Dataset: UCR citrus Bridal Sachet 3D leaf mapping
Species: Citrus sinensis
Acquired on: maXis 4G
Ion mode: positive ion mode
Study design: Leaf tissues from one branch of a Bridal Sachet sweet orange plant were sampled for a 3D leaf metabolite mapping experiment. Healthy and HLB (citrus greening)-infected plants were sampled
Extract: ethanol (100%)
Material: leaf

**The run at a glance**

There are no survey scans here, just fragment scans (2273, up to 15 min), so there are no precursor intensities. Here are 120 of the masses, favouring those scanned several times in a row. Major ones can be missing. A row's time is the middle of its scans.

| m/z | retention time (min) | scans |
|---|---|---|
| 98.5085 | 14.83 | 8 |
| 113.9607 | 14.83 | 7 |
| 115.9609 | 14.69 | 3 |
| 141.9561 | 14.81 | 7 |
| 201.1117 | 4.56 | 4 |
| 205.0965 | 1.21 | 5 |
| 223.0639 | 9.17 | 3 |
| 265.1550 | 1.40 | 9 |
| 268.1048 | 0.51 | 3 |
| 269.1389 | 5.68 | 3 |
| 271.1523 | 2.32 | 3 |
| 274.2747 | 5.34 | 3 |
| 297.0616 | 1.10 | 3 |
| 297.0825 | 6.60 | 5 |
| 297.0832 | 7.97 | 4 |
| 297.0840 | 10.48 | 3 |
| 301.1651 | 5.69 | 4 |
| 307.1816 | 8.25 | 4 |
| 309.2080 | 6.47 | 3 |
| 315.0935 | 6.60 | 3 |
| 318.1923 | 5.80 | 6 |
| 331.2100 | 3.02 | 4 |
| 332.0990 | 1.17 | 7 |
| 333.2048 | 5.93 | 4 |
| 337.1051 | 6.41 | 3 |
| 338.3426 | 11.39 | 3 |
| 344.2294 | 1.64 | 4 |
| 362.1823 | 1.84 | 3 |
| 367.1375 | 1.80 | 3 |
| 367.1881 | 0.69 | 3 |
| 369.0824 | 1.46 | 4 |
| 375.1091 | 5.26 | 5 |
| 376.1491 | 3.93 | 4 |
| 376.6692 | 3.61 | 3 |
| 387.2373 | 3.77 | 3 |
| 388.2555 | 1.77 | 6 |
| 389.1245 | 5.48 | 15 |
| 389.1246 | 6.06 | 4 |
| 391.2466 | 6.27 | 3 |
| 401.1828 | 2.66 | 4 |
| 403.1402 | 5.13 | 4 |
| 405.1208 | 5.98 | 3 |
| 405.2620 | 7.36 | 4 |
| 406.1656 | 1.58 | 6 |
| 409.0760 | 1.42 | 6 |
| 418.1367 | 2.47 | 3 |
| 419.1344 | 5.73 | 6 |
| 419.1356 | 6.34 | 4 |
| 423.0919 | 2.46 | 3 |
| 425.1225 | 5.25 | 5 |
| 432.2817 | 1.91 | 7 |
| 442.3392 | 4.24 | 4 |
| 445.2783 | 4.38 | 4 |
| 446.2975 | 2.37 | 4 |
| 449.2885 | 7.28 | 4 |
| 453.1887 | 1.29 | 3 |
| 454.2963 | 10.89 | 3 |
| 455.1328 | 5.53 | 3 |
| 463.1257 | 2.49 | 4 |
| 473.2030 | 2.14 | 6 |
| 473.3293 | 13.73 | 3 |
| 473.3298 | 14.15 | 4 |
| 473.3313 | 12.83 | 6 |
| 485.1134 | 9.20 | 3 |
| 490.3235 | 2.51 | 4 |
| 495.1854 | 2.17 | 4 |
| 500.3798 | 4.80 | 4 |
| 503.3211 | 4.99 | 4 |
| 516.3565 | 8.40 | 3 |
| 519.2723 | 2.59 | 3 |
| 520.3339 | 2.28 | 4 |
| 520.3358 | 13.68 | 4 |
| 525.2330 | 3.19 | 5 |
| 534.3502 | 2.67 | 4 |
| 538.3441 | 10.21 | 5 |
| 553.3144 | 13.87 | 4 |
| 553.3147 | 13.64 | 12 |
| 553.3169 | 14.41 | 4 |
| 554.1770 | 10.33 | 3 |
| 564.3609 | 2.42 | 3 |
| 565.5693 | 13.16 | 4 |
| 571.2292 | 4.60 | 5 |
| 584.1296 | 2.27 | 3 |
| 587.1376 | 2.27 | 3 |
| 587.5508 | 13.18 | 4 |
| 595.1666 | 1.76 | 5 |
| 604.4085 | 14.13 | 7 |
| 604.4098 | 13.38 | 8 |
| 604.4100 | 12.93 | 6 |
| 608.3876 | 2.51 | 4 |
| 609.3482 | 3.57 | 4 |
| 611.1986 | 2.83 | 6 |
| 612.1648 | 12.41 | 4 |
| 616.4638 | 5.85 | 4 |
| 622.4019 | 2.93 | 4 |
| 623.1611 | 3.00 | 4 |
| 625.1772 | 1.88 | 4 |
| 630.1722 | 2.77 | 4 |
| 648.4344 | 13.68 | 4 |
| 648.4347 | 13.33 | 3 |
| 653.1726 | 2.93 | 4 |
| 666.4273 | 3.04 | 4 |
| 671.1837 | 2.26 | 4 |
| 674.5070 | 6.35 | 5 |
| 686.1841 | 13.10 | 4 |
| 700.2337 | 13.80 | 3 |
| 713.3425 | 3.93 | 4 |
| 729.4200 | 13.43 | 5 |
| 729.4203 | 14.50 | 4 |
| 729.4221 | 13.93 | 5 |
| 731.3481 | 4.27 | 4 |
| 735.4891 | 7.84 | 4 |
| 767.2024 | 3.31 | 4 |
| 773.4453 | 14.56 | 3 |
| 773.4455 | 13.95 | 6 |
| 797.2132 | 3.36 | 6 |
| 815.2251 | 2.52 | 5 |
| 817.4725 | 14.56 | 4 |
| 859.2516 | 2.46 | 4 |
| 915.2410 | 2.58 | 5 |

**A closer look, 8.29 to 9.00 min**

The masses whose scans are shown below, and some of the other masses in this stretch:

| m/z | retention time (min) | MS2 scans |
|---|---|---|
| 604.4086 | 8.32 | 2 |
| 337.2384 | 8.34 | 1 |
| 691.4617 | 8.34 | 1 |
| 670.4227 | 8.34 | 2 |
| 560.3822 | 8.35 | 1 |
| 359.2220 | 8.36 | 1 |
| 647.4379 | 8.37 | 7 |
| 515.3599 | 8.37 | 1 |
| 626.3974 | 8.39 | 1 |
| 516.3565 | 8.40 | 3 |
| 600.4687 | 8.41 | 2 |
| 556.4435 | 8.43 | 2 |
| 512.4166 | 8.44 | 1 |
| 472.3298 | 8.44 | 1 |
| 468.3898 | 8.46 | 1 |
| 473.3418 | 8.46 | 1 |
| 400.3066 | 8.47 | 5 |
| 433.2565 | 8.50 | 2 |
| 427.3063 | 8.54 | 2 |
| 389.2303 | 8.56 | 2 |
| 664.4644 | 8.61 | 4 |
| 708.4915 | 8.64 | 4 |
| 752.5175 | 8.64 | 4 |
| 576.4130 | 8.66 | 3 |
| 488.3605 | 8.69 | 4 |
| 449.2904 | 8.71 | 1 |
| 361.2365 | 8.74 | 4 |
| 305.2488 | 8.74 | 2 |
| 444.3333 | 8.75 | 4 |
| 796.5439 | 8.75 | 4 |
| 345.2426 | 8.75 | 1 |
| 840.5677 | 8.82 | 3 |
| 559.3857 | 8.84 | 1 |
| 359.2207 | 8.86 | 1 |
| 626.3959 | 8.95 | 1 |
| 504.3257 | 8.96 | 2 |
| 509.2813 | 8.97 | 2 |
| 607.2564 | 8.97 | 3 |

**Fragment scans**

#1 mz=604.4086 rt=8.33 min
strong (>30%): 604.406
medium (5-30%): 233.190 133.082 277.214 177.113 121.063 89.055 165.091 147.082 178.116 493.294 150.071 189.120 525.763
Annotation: Ion formula probably C31H58NO10+. This spectrum alone may not be enough to confirm it.

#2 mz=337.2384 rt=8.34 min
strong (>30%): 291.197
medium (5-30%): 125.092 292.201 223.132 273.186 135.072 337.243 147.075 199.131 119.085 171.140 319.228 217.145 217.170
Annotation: Losses from the precursor: C2H6O to 291.197. Peaks explained: 319.228 C20H31O3+, 291.197 C18H27O3+, 273.186 C18H25O2+, 223.132 C13H19O3+, 199.131 C11H19O3+, 119.085 C9H11+. Tentatively the lipid FA 18:4;O2 ethyl ester (C20H32O4, [M+H]+). (p = 0.50)

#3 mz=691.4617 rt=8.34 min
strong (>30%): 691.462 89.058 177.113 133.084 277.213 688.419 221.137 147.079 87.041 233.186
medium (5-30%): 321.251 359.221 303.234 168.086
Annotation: Fragments: 177.113 C8H17O4+, 89.058 C4H9O2+. Ion formula probably C36H67O12+.

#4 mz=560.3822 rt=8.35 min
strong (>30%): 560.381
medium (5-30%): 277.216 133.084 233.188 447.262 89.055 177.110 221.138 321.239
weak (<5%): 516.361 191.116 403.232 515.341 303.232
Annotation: Ion formula probably C29H54NO9+. This scan alone may not settle the call. (p = 0.90)

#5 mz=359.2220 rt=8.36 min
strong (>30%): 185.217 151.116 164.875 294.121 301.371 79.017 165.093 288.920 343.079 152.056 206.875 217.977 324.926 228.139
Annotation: Comes out with scan 2, and together they fit one molecule, C20H32O4, as [M+H]+ there and [M+Na]+ here. The ion is then C20H32NaO4+.

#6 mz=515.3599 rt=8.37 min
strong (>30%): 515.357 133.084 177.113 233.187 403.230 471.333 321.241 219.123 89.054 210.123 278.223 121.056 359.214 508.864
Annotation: Ion formula probably C28H51O8+. This scan alone may not settle the call. Much of the strong signal is not assigned to this ion.

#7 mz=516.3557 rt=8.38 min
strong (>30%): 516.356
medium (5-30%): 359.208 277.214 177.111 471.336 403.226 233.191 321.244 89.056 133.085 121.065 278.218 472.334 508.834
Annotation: Ion formula probably C28H51O8+. The selected precursor is its M+1 isotope peak. (p = 0.74)

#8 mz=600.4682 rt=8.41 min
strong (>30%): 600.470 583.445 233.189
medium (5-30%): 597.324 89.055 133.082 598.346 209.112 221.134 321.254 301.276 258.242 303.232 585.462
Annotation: The ion is C30H66NO10+. This scan alone may not settle the call.

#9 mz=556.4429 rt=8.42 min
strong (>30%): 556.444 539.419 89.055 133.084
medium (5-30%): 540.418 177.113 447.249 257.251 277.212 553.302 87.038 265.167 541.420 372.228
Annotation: Ion formula probably C28H62NO9+. This scan alone may not settle the call.

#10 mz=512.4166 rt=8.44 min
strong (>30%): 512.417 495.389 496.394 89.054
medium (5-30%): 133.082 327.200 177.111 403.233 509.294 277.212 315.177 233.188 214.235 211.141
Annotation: Losses from the precursor: NH3 to 495.389. The ion is C26H58NO8+. This scan alone may not settle the call.

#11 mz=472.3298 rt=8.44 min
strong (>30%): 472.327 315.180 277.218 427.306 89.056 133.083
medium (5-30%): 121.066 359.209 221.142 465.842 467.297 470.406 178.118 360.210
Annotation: Ion formula probably C26H47O7+. The selected precursor is its M+1 isotope peak.

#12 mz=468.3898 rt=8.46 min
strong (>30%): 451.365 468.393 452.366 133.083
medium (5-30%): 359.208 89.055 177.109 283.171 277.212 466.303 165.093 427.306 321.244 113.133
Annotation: Losses from the precursor: NH3 to 451.365. Ion formula probably C24H54NO7+. This scan alone may not settle the call. Much of the strong signal is not assigned to this ion.

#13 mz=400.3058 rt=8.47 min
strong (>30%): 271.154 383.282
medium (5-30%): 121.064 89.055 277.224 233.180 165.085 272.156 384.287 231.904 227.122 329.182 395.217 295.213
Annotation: Assigned ions: 271.154 C14H23O5+, 121.064 C8H9O+. Ion formula probably C22H42NO5+. (p = 0.86).
Candidates for C22H38O5 [M+NH4]+, with the chance of each: 10% misoprostol, CCCCC(C)(O)CC=CC1C(O)CC(=O)C1CCCCCCC(=O)OC; 90% something else

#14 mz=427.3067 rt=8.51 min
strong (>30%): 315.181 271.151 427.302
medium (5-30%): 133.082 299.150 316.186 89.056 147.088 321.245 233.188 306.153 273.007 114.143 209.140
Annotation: Ion formula probably C24H43O6+. This ion alone may not settle the call.

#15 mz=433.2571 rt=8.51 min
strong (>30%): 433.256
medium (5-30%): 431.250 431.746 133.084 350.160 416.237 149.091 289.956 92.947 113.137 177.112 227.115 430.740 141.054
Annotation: The ion is C23H38NaO6+. This ion alone may not settle the call. Much of the strong signal is not assigned to this ion.

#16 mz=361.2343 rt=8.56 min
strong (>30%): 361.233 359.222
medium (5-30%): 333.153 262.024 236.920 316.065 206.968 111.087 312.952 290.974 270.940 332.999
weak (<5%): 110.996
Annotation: Ion formula probably C20H34NaO4+. This scan alone may not settle the call.

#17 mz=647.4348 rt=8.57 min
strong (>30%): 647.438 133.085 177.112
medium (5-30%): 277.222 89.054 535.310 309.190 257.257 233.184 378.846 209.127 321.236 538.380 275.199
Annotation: Ion formula probably C34H63O11+. This scan alone may not settle the call.

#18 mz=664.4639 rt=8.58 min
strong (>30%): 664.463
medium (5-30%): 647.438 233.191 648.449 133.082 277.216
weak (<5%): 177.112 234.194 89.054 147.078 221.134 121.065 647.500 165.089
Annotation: Losses from the precursor: NH3 to 647.438. Assigned ions: 647.438 C34H63O11+, 277.216 C18H29O2+, 233.191 C16H25O+. [M+NH4]+ of C34H62O11; best candidate, uncertain: Oxtoxynol-10, CC(C)(C)CC(C)(C)c1ccc(OCCOCCOCCOCCOCCOCCOCCOCCOCCOCCO)cc1. (p = 0.57).
Candidates for C34H62O11 [M+NH4]+, with the chance of each: 57% Oxtoxynol-10, CC(C)(C)CC(C)(C)c1ccc(OCCOCCOCCOCCOCCOCCOCCOCCOCCOCCO)cc1; 10% CCCCCCCCc1ccc(OCCOCCOCCOCCOCCOCCOCCOCCOCCOCCO)cc1; 4% CCCCCC(C)(C)c1ccc(OCCOCCOCCOCCOCCOCCOCCOCCOCCOCCO)cc1; 29% something else

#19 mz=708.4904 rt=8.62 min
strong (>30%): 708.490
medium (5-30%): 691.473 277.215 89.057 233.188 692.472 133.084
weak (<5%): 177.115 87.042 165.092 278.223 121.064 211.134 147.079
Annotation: The ion is C36H70NO12+. This scan alone may not settle the call. (p = 0.93)

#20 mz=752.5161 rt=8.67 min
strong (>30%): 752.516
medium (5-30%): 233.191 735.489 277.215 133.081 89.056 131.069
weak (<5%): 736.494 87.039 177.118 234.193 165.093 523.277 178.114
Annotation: Losses from the precursor: NH3 to 735.489. Ion formula probably C38H74NO13+. (p = 0.77)

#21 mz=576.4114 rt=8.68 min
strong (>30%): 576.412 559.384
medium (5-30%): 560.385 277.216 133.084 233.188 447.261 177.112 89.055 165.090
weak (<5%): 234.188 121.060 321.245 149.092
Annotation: Losses from the precursor: NH3 to 559.384. Assigned ions: 559.384 C30H55O9+, 277.216 C18H29O2+. Likely Anapoe-X-114, CC(C)(C)CC(C)(C)c1ccc(OCCOCCOCCOCCOCCOCCOCCOCCO)cc1 (C30H54O9, [M+NH4]+). (p = 0.73).
Candidates for C30H54O9 [M+NH4]+, with the chance of each: 73% Anapoe-X-114, CC(C)(C)CC(C)(C)c1ccc(OCCOCCOCCOCCOCCOCCOCCOCCO)cc1; 4% CCCCCCCCc1ccc(OCCOCCOCCOCCOCCOCCOCCOCCO)cc1; 23% something else

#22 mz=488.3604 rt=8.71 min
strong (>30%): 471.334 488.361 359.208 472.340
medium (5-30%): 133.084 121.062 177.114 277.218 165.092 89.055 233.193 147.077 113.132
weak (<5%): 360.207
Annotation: Losses from the precursor: NH3 to 471.334. Fragments: 471.334 C26H47O7+, 359.208 C18H31O7+, 165.092 C10H13O2+. Likely CC(C)(C)CC(C)(C)c1ccc(OCCOCCOCCOCCOCCOCCO)cc1 (C26H46O7, [M+NH4]+). (p = 0.74).
Candidates for C26H46O7 [M+NH4]+, with the chance of each: 74% CC(C)(C)CC(C)(C)c1ccc(OCCOCCOCCOCCOCCOCCO)cc1; 26% something else

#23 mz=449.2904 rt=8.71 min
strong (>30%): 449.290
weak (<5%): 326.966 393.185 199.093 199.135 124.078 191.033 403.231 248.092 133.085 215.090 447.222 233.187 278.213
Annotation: Ion formula probably C24H42NaO6+. This ion alone may not settle the call.

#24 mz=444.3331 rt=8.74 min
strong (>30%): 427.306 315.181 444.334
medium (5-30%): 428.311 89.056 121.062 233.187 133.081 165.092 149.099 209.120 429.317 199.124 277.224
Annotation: Losses from the precursor: NH3 to 427.306. Likely CC(C)(C)CC(C)(C)c1ccc(OCCOCCOCCOCCOCCO)cc1 (C24H42O6, [M+NH4]+). This scan alone may not settle the call. (p = 0.72).
Candidates for C24H42O6 [M+NH4]+, with the chance of each: 72% CC(C)(C)CC(C)(C)c1ccc(OCCOCCOCCOCCOCCO)cc1; 28% something else

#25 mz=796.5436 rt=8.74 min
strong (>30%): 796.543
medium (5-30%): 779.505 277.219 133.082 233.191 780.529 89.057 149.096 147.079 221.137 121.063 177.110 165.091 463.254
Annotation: Ion formula probably C40H78NO14+. This scan alone may not settle the call. (p = 0.76).
Candidates for C40H74O14 [M+NH4]+, with the chance of each: 10% CCCCCCCCc1ccc(OCCOCCOCCOCCOCCOCCOCCOCCOCCOCCOCCOCCOCCO)cc1; 9% Triton X-100.13, CC(C)(C)CC(C)(C)c1ccc(OCCOCCOCCOCCOCCOCCOCCOCCOCCOCCOCCOCCOCCO)cc1; 81% something else

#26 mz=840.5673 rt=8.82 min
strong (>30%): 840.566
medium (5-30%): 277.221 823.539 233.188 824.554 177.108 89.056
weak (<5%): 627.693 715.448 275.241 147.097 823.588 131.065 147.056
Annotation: Losses from the precursor: NH3 to 823.539. Ion formula probably C42H82NO15+. This spectrum alone may not be enough to confirm it. (p = 0.64)

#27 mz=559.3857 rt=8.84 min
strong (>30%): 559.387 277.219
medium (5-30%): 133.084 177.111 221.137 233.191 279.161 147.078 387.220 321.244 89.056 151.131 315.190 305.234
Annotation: Ion formula probably C30H55O9+. This ion alone may not settle the call.

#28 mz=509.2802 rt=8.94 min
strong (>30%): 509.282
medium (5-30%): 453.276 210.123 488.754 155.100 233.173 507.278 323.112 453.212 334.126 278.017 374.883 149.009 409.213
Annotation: Ion formula probably C29H43NaO4P+. This ion alone may not settle the call.

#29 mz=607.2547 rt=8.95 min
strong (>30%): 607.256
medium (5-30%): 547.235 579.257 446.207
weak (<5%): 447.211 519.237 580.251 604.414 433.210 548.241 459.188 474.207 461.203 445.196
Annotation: Losses from the precursor: CO to 579.257, C2H4O2 to 547.235. Ion formula probably C35H35N4O6+. This scan alone may not settle the call. (p = 0.79)

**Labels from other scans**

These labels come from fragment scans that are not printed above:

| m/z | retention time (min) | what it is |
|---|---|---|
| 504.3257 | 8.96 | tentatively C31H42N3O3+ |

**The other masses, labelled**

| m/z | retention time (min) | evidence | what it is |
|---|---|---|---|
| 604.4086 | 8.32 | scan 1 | tentatively C31H58NO10+, in a PEG-type series, so probably a contaminant |
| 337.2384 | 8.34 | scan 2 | tentatively FA 18:4;O2 ethyl ester, C20H32O4 [M+H]+ |
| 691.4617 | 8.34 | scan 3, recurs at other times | tentatively C36H67O12+ (perhaps background, or a peak's tail) |
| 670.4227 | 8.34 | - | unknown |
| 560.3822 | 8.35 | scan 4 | tentatively C29H54NO9+, in a PEG-type series, so probably a contaminant |
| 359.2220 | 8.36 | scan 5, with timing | probably [M+Na]+ of the molecule that gives 337.2384 (tentatively FA 18:4;O2 ethyl ester) |
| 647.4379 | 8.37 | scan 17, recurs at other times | tentatively C34H63O11+ (perhaps background, or a peak's tail) |
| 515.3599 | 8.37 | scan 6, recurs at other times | tentatively C28H51O8+ (the spectrum may be mixed) (perhaps background, or a peak's tail) |
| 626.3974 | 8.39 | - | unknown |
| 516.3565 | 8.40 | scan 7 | perhaps an isotope peak of C28H51O8+, in a PEG-type series, so probably a contaminant |
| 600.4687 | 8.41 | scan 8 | probably C30H66NO10+ |
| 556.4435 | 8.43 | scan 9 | tentatively C28H62NO9+ |
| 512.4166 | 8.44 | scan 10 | probably C26H58NO8+ |
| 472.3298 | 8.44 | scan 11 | perhaps an isotope peak of C26H47O7+, in a PEG-type series, so probably a contaminant |
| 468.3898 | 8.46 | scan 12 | tentatively C24H54NO7+ (the spectrum may be mixed) |
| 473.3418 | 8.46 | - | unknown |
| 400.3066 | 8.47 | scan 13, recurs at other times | tentatively C22H42NO5+ (perhaps background, or a peak's tail) |
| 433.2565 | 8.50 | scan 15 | probably C23H38NaO6+ (the spectrum may be mixed) |
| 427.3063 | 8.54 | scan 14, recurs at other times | tentatively C24H43O6+ (perhaps background, or a peak's tail) |
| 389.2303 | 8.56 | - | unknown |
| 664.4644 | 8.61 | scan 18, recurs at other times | tentatively Oxtoxynol-10, C34H62O11 [M+NH4]+, usually a lab contaminant (perhaps background, or a peak's tail) |
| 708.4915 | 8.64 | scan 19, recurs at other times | probably C36H70NO12+ (perhaps background, or a peak's tail) |
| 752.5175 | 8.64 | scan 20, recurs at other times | tentatively C38H74NO13+ (perhaps background, or a peak's tail) |
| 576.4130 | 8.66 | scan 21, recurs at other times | likely Anapoe-X-114, C30H54O9 [M+NH4]+, usually a lab contaminant (perhaps background, or a peak's tail) |
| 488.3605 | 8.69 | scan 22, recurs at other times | likely CC(C)(C)CC(C)(C)c1ccc(OCCOCCOCCOCCOCCOCCO)cc1, C26H46O7 [M+NH4]+, usually a lab contaminant (perhaps background, or a peak's tail) |
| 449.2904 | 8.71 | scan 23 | tentatively C24H42NaO6+ |
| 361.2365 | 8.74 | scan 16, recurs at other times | tentatively C20H34NaO4+ (perhaps background, or a peak's tail) |
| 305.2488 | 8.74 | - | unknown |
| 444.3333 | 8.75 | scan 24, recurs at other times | likely CC(C)(C)CC(C)(C)c1ccc(OCCOCCOCCOCCOCCO)cc1, C24H42O6 [M+NH4]+, usually a lab contaminant (perhaps background, or a peak's tail) |
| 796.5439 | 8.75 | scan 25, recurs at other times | tentatively C40H78NO14+ (perhaps background, or a peak's tail) |
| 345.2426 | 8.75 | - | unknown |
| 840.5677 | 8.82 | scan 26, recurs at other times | tentatively C42H82NO15+ (perhaps background, or a peak's tail) |
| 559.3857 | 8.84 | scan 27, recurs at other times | tentatively C30H55O9+ (perhaps background, or a peak's tail) |
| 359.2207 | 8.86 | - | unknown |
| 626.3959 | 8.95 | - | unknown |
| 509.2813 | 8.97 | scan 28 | tentatively C29H43NaO4P+ |
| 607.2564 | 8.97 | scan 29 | tentatively C35H35N4O6+ |

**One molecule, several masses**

- At 8.34 min, 2 masses probably come from one molecule, tentatively FA 18:4;O2 ethyl ester (C20H32O4): 337.2384 [M+H]+ and 359.2220 [M+Na]+.